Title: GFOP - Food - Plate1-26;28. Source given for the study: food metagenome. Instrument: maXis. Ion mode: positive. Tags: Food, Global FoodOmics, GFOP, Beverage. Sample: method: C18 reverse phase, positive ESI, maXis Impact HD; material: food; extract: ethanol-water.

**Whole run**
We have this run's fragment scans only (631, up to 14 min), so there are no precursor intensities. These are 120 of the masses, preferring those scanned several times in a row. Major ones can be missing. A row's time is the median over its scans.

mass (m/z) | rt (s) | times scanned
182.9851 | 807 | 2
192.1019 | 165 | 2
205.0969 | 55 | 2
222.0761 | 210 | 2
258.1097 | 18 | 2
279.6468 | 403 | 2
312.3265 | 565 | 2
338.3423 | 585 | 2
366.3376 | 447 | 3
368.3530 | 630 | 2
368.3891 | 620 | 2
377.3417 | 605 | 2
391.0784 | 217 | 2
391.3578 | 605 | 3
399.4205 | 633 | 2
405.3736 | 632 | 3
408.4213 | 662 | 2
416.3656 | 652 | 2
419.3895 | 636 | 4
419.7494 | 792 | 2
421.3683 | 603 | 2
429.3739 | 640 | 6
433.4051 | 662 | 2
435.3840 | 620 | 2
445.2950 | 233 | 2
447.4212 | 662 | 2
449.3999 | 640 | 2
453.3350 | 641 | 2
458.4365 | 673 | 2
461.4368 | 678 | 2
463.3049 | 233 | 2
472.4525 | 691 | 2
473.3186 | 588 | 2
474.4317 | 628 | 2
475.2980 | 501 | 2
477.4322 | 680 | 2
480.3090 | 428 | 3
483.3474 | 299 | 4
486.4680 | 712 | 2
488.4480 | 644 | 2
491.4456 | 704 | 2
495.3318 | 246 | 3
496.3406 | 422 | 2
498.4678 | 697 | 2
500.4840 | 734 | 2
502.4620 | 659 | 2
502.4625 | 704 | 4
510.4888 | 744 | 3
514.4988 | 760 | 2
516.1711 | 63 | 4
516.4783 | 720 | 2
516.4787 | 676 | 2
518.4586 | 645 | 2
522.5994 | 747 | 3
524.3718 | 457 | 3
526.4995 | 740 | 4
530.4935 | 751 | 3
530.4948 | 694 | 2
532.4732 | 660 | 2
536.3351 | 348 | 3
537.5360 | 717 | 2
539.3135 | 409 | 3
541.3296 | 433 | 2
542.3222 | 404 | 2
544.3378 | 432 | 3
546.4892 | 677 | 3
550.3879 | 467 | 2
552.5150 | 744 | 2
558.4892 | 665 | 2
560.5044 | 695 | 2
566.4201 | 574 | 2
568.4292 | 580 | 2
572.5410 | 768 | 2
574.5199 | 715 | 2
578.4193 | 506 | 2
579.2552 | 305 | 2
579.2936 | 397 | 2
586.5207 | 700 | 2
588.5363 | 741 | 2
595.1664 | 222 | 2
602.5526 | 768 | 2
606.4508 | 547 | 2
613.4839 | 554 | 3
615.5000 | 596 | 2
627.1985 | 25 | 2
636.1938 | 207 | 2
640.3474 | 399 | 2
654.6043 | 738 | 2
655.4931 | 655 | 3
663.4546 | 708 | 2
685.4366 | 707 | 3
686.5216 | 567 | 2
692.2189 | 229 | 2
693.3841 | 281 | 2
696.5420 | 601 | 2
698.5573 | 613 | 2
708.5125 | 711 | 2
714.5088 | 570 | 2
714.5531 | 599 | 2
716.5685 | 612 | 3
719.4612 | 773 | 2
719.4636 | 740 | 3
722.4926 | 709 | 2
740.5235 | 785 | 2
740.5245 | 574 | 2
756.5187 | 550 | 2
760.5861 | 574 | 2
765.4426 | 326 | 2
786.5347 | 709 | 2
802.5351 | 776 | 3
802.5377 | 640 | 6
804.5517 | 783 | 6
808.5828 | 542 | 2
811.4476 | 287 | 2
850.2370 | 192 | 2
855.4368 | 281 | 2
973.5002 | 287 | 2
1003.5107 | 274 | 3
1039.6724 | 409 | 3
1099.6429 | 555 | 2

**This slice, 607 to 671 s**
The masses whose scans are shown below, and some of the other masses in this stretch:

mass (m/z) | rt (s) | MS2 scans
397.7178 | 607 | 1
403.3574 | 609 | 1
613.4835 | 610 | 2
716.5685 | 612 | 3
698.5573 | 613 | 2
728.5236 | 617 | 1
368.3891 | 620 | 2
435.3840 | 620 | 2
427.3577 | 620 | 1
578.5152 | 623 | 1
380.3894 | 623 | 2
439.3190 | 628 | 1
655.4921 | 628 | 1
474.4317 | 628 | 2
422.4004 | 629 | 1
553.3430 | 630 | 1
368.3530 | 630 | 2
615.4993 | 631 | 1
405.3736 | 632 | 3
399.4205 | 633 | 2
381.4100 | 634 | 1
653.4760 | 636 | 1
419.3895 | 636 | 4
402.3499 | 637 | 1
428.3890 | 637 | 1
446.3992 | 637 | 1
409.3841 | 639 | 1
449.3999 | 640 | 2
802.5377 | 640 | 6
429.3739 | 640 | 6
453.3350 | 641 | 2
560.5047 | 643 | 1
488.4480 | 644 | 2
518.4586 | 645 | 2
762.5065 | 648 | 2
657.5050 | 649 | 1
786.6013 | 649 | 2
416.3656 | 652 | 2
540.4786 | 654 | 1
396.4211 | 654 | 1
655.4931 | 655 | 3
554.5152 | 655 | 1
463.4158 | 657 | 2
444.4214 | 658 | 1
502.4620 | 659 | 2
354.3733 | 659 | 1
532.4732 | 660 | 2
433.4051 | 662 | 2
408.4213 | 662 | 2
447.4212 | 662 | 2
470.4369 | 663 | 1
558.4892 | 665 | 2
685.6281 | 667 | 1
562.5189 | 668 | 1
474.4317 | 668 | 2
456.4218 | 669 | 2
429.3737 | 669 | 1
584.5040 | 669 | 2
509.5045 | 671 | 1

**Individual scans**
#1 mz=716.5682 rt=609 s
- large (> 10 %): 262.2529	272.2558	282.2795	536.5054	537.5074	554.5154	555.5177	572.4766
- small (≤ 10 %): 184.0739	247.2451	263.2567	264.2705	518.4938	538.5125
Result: Likely formula C40H77NO9 ([M+H]+, ion C40H78NO9+).
Fragment ions: 262.2529: C18H32N+; 282.2795: C18H36NO+; 518.4938: C34H64NO2+; 536.5054: C34H66NO3+; 554.5154: C34H68NO4+

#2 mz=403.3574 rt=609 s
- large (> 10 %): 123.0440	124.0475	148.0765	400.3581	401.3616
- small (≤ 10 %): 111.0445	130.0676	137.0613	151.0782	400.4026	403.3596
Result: Ion formula probably C27H47O2+. May be an in-source fragment.
Fragment ions: 111.0445: C6H7O2+; 123.0440: C7H7O2+; 403.3596: C27H47O2+ (precursor)

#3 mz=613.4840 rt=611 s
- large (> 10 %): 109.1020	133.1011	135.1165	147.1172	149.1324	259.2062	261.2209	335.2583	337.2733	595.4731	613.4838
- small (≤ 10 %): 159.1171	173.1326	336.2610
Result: Likely formula C39H64O5 ([M+H]+, ion C39H65O5+).
Fragment ions: 109.1020: C8H13+; 133.1011: C10H13+; 135.1165: C10H15+; 147.1172: C11H15+; 149.1324: C11H17+; 159.1171: C12H15+; 173.1326: C13H17+; 259.2062: C18H27O+; 261.2209: C18H29O+; 335.2583: C21H35O3+; 337.2733: C21H37O3+; 595.4731: C39H63O4+ (loss of H2O); 613.4838: C39H65O5+ (precursor)

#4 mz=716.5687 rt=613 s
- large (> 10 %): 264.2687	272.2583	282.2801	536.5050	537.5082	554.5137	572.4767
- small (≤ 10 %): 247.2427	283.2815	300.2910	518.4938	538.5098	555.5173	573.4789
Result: Likely formula C40H77NO9 ([M+H]+, ion C40H78NO9+). Likely class: Sphingolipids.
Fragment ions: 264.2687: C18H34N+; 272.2583: C16H34NO2+; 282.2801: C18H36NO+; 518.4938: C34H64NO2+; 536.5050: C34H66NO3+; 554.5137: C34H68NO4+

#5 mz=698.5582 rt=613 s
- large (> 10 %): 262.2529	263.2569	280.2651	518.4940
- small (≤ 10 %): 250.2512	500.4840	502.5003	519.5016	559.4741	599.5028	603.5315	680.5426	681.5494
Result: Likely formula C40H75NO8 ([M+H]+, ion C40H76NO8+).
Fragment ions: 262.2529: C18H32N+; 500.4840: C34H62NO+; 518.4940: C34H64NO2+

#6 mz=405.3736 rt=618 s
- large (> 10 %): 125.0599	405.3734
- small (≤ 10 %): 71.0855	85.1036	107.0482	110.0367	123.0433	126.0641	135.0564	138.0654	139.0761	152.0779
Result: Likely formula C27H48O2 ([M+H]+, ion C27H49O2+).
Chance of each structure for C27H48O2 [M+H]+: 4-methyl-5-(3,7,11,15-tetramethylhexadecyl)benzene-1,2-diol, Cc1cc(O)c(O)cc1CCC(C)CCCC(C)CCCC(C)CCCC(C)C: 8%; CCCCCCCCCCCCCCCCCCCCc1cc(O)cc(OC)c1 (in silico): 7%; 5-icosyl-2-methylbenzene-1,3-diol, CCCCCCCCCCCCCCCCCCCCc1cc(O)c(C)c(O)c1: 4%; something else: 81%
Fragment ions: 71.0855: C5H11+; 123.0433: C7H7O2+; 125.0599: C7H9O2+; 405.3734: C27H49O2+ (precursor)

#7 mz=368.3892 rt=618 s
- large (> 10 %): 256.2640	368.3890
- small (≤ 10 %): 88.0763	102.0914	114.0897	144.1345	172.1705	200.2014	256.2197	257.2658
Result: Tentatively N-octylhexadecanamide, CCCCCCCCCCCCCCCC(=O)NCCCCCCCC or a related isomer (C24H49NO, [M+H]+). Likely class: Fatty Acyls.
Fragment ions: 88.0763: C4H10NO+; 102.0914: C5H12NO+; 172.1705: C10H22NO+; 200.2014: C12H26NO+; 256.2640: C16H34NO+; 368.3890: C24H50NO+ (precursor)

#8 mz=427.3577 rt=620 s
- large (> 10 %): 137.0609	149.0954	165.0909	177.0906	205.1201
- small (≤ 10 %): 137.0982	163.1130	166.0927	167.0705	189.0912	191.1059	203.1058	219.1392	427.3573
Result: Ion formula probably C27H48NaO2+. Another ion of the same compound would help confirm this.
Fragment ions: 149.0954: C10H13O+; 165.0909: C10H13O2+; 205.1201: C11H18NaO2+; 427.3573: C27H48NaO2+ (precursor)

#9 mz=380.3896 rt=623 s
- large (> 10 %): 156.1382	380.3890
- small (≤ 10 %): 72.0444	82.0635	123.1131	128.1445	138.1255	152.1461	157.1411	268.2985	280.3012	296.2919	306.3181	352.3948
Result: Ion formula C25H50NO+; adduct and structure open. A better scan would help confirm this.
Fragment ions: 72.0444: C3H6NO+; 128.1445: C8H18N+; 156.1382: C9H18NO+; 280.3012: C19H38N+; 352.3948: C24H50N+ (loss of CO); 380.3890: C25H50NO+ (precursor)

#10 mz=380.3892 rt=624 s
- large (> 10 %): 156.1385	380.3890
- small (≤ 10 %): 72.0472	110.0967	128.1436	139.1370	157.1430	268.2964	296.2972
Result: Ion formula C25H50NO+; adduct and structure open.
Fragment ions: 110.0967: C7H12N+; 128.1436: C8H18N+; 156.1385: C9H18NO+; 380.3890: C25H50NO+ (precursor)

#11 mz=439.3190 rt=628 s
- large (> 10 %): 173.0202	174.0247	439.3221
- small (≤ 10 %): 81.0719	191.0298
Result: Likely formula C27H44O3 ([M+Na]+, ion C27H44NaO3+). Another ion of the same compound would help confirm this.
Fragment ions: 173.0202: C8H6NaO3+; 439.3221: C27H44NaO3+ (precursor)

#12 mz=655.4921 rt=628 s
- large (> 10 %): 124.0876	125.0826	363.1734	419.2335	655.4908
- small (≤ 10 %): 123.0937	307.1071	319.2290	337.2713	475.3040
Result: Ion formula probably C39H68NaO6+. A better scan would help confirm this.

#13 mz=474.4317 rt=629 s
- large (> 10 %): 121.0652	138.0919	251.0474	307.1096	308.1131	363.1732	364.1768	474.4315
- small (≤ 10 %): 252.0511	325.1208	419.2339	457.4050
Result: Ion formula C31H56NO2+; adduct and structure open. A better scan would help confirm this. Some main peaks are unassigned, so the spectrum may be mixed.

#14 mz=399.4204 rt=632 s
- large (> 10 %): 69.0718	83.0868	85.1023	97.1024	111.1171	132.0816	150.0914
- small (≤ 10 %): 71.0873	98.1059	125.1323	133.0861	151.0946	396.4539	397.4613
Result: Low-mass fragments fit 150.0914 C9H12NO+, 132.0816 C9H10N+, 125.1323 C9H17+, 111.1171 C8H15+.

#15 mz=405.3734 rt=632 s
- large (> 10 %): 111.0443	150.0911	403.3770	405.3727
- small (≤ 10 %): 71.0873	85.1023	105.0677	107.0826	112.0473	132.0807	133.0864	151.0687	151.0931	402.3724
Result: Tentatively 5-henicosylbenzene-1,3-diol, CCCCCCCCCCCCCCCCCCCCCc1cc(O)cc(O)c1 or a related isomer (C27H48O2, [M+H]+).

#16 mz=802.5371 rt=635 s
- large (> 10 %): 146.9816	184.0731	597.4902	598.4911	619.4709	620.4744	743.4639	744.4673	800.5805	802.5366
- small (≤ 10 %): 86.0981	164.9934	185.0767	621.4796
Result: Ion formula C44H78NNaO8P+; adduct and structure open.
Fragment ions: 146.9816: C2H5NaO4P+; 164.9934: C2H7NaO5P+; 597.4902: C39H65O4+; 743.4639: C41H69NaO8P+ (loss of C3H9N); 744.4673: C41H70NaO8P+•; 802.5366: C44H78NNaO8P+ (precursor)

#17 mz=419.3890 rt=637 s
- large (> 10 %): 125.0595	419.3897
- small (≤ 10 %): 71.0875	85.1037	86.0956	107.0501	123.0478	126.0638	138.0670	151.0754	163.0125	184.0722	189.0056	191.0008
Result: Candidate ion formulas, none certain: C28H51O2+ 0.24.

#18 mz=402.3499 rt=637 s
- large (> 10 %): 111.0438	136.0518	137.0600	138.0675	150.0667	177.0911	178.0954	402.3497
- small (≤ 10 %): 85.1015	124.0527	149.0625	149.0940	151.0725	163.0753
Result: Low-mass fragments fit 85.1015 C6H13+. Candidate ion formulas, none certain: C23H49NO2P+ 0.10.

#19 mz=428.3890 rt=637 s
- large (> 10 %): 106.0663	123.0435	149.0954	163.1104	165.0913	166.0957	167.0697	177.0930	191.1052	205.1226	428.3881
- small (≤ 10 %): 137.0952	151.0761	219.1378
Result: Ion formula C29H50NO+; adduct and structure open. Another ion of the same compound would help confirm this. Some main peaks are unassigned, so the spectrum may be mixed.

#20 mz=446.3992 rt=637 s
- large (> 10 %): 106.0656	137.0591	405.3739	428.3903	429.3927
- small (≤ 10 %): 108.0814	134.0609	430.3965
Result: Likely formula C29H51NO2 ([M+H]+, ion C29H52NO2+).
Fragment ions: 106.0656: C7H8N+; 108.0814: C7H10N+; 134.0609: C8H8NO+; 137.0591: C8H9O2+; 405.3739: C27H49O2+ (loss of C2H3N); 428.3903: C29H50NO+ (loss of H2O)

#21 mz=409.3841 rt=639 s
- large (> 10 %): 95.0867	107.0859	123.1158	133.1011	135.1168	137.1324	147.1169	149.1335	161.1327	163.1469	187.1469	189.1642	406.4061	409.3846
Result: Ion formula probably C30H49+.
Fragment ions: 107.0859: C8H11+; 133.1011: C10H13+; 135.1168: C10H15+; 137.1324: C10H17+; 147.1169: C11H15+; 149.1335: C11H17+; 161.1327: C12H17+; 189.1642: C14H21+; 409.3846: C30H49+ (precursor)

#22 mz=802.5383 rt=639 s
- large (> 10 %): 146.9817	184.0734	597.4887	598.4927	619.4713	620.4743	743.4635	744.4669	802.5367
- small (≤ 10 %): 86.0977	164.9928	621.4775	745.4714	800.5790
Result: Likely formula C44H78NO8P ([M+Na]+, ion C44H78NNaO8P+).
Fragment ions: 146.9817: C2H5NaO4P+; 164.9928: C2H7NaO5P+; 743.4635: C41H69NaO8P+ (loss of C3H9N); 802.5367: C44H78NNaO8P+ (precursor)

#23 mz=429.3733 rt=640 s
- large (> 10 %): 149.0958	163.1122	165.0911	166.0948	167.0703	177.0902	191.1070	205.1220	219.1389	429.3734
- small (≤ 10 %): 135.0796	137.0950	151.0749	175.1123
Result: Ion formula probably C29H49O2+.
Fragment ions: 135.0796: C9H11O+; 149.0958: C10H13O+; 151.0749: C9H11O2+; 163.1122: C11H15O+; 165.0911: C10H13O2+; 175.1123: C12H15O+; 177.0902: C11H13O2+; 191.1070: C12H15O2+; 205.1220: C13H17O2+; 219.1389: C14H19O2+; 429.3734: C29H49O2+ (precursor)

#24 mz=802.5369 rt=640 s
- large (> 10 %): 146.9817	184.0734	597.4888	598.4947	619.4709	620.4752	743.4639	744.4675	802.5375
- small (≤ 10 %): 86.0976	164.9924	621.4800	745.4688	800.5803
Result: Likely formula C44H78NO8P ([M+Na]+, ion C44H78NNaO8P+).
Fragment ions: 146.9817: C2H5NaO4P+; 164.9924: C2H7NaO5P+; 743.4639: C41H69NaO8P+ (loss of C3H9N); 802.5375: C44H78NNaO8P+ (precursor)

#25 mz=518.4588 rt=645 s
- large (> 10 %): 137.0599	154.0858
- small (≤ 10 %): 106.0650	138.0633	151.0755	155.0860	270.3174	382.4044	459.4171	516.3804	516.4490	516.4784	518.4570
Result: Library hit: CCCCCCCCCCCCCCCCCCCCCCCCC(=O)NCCc1ccc(O)c(O)c1; C33H59NO3; [M+H]+. Chain, branch and double-bond positions are not determined.
Fragment ions: 137.0599: C8H9O2+; 154.0858: C8H12NO2+; 155.0860: C12H11+; 382.4044: C25H52NO+; 518.4570: C33H60NO3+ (precursor)

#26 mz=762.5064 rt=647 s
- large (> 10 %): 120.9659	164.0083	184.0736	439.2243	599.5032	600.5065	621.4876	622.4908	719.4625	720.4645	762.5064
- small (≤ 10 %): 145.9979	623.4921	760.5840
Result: Ion formula C41H74NNaO8P+; adduct and structure open.
Fragment ions: 145.9979: C2H6NNaO3P+; 164.0083: C2H8NNaO4P+; 719.4625: C39H69NaO8P+ (loss of C2H5N); 762.5064: C41H74NNaO8P+ (precursor)

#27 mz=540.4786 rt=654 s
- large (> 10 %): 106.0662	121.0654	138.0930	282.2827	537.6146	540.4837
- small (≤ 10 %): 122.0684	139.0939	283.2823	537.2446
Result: Ion formula probably C34H63NNaO2+. Another ion of the same compound would help confirm this.

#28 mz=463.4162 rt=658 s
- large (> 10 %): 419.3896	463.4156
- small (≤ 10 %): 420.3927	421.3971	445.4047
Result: Losses from the precursor: H2O to 445.4047. Candidate ion formulas, none certain: C30H55O3+ 0.88. If right, neutral C30H54O3, [M+H]+. Assuming C30H55O3+: peaks explained: 445.4047 C30H53O2+, 419.3896 C28H51O2+.

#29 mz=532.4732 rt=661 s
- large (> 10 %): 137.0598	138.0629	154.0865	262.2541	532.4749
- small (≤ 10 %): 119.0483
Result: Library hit: C(CCCCCCCCCC)CCCCCCCCCCCCCCC(=O)NCCc1ccc(O)c(O)c1; C34H61NO3; [M+H]+. Chain, branch and double-bond positions are not determined.
Fragment ions: 119.0483: C8H7O+; 137.0598: C8H9O2+; 154.0865: C8H12NO2+; 532.4749: C34H62NO3+ (precursor)

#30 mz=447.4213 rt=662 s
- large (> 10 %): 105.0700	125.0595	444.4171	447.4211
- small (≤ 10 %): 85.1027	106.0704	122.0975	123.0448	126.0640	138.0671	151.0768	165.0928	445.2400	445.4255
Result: Low-mass fragments fit 123.0448 C7H7O2+, 105.0700 C8H9+.

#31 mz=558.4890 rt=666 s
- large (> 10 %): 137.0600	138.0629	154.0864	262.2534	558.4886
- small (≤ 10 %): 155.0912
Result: FA 28:1 amide of dopamine, C36H63NO3, [M+H]+ (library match). The chain is known only by its carbons and double bonds.
Fragment ions: 137.0600: C8H9O2+; 154.0864: C8H12NO2+; 558.4886: C36H64NO3+ (precursor)

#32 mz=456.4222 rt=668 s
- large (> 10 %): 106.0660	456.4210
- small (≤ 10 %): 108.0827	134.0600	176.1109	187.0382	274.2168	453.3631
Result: Ion formula probably C31H54NO+. Another ion of the same compound would help confirm this.
Fragment ions: 106.0660: C7H8N+; 134.0600: C8H8NO+; 274.2168: C18H28NO+; 456.4210: C31H54NO+ (precursor)

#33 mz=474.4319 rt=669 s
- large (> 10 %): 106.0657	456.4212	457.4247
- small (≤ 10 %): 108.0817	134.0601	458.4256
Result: Likely formula C31H55NO2 ([M+H]+, ion C31H56NO2+).
Fragment ions: 106.0657: C7H8N+; 456.4212: C31H54NO+ (loss of H2O)

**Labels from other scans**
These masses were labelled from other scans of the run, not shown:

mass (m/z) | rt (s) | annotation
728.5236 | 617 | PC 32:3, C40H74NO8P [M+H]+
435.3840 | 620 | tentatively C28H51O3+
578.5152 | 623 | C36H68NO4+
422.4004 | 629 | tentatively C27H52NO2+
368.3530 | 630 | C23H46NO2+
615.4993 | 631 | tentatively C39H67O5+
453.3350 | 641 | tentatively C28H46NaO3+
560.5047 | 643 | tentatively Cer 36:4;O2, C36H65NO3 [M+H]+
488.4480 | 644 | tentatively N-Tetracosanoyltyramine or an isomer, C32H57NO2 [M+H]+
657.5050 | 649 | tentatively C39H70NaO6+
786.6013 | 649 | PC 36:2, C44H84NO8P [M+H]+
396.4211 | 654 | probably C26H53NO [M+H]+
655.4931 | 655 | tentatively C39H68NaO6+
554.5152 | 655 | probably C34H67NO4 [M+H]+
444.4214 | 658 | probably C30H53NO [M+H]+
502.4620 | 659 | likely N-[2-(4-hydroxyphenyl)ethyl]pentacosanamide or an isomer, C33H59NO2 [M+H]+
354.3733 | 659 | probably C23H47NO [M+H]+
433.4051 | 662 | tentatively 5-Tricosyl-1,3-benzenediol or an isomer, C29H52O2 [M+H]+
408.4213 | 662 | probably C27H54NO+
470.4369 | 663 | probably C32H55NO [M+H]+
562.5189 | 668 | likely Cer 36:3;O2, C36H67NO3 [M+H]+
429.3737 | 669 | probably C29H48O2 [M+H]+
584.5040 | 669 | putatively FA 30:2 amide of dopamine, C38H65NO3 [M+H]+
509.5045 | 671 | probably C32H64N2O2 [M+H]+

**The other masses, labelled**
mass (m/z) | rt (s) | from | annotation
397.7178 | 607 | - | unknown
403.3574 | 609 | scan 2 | tentatively C27H47O2+
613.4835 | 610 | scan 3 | probably C39H64O5 [M+H]+
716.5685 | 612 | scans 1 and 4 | probably C40H77NO9 [M+H]+
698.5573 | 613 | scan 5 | probably C40H75NO8 [M+H]+
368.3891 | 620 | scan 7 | tentatively N-octylhexadecanamide or an isomer, C24H49NO [M+H]+, usually a lab contaminant
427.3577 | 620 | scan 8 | tentatively C27H48NaO2+
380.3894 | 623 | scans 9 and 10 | probably C25H50NO+
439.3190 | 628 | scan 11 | probably C27H44O3 [M+Na]+
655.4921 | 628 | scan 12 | tentatively C39H68NaO6+
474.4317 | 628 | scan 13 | probably C31H56NO2+ (the spectrum may be mixed)
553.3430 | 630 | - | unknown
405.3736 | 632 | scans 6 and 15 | tentatively 5-henicosylbenzene-1,3-diol or an isomer, C27H48O2 [M+H]+
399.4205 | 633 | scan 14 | unknown
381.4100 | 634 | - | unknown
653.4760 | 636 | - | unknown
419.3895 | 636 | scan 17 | unknown
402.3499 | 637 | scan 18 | unknown
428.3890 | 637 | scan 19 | probably C29H50NO+ (the spectrum may be mixed)
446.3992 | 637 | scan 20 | probably C29H51NO2 [M+H]+
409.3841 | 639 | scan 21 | tentatively C30H49+
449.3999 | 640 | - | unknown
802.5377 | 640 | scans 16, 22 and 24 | probably C44H78NO8P [M+Na]+
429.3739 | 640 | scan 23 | tentatively C29H49O2+
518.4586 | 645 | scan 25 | putatively CCCCCCCCCCCCCCCCCCCCCCCCC(=O)NCCc1ccc(O)c(O)c1 or an isomer, C33H59NO3 [M+H]+
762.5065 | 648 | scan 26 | C41H74NNaO8P+
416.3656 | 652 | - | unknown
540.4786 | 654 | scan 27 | tentatively C34H63NNaO2+
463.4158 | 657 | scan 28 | unknown
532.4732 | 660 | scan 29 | putatively CCCCCCCCCCCCCCCCCCCCCCCCCC(=O)NCCc1ccc(O)c(O)c1 or an isomer, C34H61NO3 [M+H]+
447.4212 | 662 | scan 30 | unknown
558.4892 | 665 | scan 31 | putatively FA 28:1 amide of dopamine, C36H63NO3 [M+H]+
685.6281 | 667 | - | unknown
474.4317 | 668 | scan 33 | probably C31H55NO2 [M+H]+
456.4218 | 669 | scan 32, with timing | probably [M+H-H2O]+ of the molecule that gives 474.4317 (C31H55NO2)

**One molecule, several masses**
- At 668 s, 2 masses probably come from one molecule, C31H55NO2: 474.4317 [M+H]+ and 456.4218 [M+H-H2O]+.